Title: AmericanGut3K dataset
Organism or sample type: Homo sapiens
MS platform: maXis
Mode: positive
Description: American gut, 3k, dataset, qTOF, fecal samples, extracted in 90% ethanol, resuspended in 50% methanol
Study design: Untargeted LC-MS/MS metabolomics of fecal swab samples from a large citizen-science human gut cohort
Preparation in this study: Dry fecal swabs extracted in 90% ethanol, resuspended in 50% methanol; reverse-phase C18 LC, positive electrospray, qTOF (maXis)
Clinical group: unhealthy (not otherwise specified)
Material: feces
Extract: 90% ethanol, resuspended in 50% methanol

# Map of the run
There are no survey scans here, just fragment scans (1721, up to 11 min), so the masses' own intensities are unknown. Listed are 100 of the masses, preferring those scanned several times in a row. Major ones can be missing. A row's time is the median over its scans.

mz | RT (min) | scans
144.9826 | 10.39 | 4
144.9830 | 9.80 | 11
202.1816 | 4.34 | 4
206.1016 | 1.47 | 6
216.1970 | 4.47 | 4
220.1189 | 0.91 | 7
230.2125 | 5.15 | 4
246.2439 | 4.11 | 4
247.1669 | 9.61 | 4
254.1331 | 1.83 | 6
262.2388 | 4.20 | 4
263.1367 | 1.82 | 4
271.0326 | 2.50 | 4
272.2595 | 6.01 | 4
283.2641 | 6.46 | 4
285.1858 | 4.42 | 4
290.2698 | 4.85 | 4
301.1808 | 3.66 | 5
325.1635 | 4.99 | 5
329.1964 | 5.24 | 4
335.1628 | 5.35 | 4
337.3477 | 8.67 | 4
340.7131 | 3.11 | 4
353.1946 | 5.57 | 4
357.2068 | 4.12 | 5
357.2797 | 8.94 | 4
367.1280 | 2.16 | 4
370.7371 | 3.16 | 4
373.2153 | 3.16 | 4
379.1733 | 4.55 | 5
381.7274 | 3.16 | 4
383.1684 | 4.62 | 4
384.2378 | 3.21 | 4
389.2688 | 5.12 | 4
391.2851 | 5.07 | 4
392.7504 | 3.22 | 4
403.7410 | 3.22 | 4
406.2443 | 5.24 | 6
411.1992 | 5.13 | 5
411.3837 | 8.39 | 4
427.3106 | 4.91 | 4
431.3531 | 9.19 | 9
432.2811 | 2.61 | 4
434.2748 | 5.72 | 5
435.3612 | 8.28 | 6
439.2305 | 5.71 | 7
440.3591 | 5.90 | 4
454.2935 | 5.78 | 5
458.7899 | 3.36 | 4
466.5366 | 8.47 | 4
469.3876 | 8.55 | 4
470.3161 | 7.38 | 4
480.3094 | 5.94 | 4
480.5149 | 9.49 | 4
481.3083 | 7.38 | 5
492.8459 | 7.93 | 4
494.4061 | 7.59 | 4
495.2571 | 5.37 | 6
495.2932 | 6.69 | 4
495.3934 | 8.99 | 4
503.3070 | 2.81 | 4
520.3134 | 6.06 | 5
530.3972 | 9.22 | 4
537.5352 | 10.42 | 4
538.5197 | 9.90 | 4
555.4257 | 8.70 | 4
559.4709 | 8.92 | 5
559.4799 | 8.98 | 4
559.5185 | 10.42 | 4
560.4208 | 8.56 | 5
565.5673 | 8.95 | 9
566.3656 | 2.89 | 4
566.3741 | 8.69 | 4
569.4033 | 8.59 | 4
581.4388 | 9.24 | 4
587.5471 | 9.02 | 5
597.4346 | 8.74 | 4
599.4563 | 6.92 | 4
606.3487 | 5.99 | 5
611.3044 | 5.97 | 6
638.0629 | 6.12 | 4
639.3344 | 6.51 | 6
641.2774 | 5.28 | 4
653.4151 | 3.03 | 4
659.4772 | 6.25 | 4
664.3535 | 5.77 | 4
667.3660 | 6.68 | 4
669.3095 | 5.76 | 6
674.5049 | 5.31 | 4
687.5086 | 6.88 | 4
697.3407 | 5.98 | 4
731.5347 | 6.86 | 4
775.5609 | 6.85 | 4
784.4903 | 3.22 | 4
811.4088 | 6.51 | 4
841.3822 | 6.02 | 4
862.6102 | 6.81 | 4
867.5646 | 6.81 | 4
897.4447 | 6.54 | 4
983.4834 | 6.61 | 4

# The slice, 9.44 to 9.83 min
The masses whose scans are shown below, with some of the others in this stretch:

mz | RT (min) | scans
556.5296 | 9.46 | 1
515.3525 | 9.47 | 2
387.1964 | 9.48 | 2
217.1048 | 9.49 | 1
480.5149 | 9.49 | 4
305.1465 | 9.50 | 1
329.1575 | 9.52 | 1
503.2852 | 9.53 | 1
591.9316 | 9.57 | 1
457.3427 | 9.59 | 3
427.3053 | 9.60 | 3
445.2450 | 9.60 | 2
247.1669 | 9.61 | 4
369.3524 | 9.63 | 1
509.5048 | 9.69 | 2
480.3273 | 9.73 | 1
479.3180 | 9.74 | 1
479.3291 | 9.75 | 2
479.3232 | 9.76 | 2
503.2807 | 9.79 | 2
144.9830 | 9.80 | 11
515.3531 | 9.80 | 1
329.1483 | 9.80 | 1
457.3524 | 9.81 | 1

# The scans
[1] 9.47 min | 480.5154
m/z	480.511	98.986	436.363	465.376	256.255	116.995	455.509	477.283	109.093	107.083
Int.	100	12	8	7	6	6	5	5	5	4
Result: Tentative composition C32H66NO+. This scan alone may not settle the call.

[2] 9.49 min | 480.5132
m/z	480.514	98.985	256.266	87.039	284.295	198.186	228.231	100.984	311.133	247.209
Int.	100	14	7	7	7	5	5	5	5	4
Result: Tentative composition C32H66NO+. This scan alone may not settle the call.

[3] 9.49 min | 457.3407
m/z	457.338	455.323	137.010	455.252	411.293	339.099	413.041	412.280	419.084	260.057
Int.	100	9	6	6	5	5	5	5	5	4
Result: Tentative composition C28H45N2O3+. This scan alone may not settle the call.

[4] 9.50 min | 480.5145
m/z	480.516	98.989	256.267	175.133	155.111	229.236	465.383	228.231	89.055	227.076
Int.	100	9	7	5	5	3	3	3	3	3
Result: Tentative composition C32H66NO+. This scan alone may not settle the call.

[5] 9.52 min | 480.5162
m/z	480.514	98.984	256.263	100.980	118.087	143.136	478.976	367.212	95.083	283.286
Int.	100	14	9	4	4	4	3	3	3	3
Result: Tentative composition C32H66NO+. This scan alone may not settle the call.

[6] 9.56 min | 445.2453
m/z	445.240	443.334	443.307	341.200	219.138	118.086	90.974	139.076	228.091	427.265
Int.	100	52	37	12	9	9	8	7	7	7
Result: Low-mass fragments fit 118.086 C5H12NO2+.

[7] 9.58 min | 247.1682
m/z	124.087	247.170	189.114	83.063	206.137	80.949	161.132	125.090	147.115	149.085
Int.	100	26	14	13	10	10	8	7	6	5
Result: Tentative composition C12H19N6+. This scan alone may not settle the call.
Fragment ions:
124.087 = C6H10N3+ loss of C6H9N3

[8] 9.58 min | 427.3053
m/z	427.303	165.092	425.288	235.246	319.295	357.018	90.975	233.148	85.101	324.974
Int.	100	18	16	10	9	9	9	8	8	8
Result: Tentative composition C22H44NaO6+. This scan alone may not settle the call.

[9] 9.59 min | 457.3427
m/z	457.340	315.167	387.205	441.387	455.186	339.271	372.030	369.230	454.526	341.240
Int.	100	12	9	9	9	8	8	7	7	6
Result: Tentative composition C28H45N2O3+. This scan alone may not settle the call.

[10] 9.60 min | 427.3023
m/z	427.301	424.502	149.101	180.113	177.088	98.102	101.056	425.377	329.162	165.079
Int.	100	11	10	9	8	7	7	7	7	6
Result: Tentative composition C22H44NaO6+. This scan alone may not settle the call.

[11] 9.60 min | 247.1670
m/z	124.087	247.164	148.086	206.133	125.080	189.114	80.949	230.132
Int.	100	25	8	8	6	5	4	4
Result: Tentative composition C11H23N2O4+. This scan alone may not settle the call.

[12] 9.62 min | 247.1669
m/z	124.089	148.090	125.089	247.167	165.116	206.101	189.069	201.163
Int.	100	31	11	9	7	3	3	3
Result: Tentative composition C12H19N6+. This scan alone may not settle the call. Some main peaks are unassigned, so the spectrum may be mixed.

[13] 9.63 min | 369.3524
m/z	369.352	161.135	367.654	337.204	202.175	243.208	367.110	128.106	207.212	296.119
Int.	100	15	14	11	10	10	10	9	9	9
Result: Ion formula C27H45+; adduct and structure open. This scan alone may not settle the call.

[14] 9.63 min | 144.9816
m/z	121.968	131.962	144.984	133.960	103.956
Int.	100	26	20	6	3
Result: Tentative composition C2H7ClO3P+. This scan alone may not settle the call. Some main peaks are unassigned, so the spectrum may be mixed.

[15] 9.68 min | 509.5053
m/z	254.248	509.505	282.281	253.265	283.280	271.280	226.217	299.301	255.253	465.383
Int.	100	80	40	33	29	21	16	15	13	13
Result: Tentative composition C32H65N2O2+. This scan alone may not settle the call.

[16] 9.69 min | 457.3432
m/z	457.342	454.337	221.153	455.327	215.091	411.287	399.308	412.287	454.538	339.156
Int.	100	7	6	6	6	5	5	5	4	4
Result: Tentative composition C28H45N2O3+. This scan alone may not settle the call.

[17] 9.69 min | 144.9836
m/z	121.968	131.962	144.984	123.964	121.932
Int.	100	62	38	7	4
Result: Tentative composition C5H2N2NaS+. This scan alone may not settle the call. Some main peaks are unassigned, so the spectrum may be mixed.

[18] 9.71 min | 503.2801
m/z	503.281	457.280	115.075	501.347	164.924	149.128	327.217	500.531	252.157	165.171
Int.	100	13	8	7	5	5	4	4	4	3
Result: Low-mass fragments fit 149.128 C6H17N2O2+, 115.075 C6H11O2+.

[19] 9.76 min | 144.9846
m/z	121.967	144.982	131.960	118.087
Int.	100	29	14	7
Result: Likely inorganic or metal-containing ion.

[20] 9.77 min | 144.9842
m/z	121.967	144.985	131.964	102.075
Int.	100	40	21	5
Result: Likely inorganic or metal-containing ion.

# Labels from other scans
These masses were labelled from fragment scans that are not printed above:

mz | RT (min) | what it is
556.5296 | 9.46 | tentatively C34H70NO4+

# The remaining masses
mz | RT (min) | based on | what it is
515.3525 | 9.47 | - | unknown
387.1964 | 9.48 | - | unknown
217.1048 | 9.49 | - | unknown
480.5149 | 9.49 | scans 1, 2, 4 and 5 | tentatively C32H66NO+
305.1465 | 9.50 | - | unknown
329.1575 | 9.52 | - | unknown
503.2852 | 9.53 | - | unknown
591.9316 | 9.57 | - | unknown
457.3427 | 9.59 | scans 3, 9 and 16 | tentatively C28H45N2O3+
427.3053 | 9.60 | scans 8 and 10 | tentatively C22H44NaO6+
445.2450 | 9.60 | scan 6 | unknown
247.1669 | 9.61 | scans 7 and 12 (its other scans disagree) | tentatively C12H19N6+
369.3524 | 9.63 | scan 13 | probably C27H45+
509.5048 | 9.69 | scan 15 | tentatively C32H65N2O2+
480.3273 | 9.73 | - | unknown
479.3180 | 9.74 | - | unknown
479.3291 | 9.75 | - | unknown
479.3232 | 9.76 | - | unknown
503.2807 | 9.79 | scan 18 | unknown
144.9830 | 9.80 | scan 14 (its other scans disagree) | tentatively C2H7ClO3P+ (the spectrum may be mixed)
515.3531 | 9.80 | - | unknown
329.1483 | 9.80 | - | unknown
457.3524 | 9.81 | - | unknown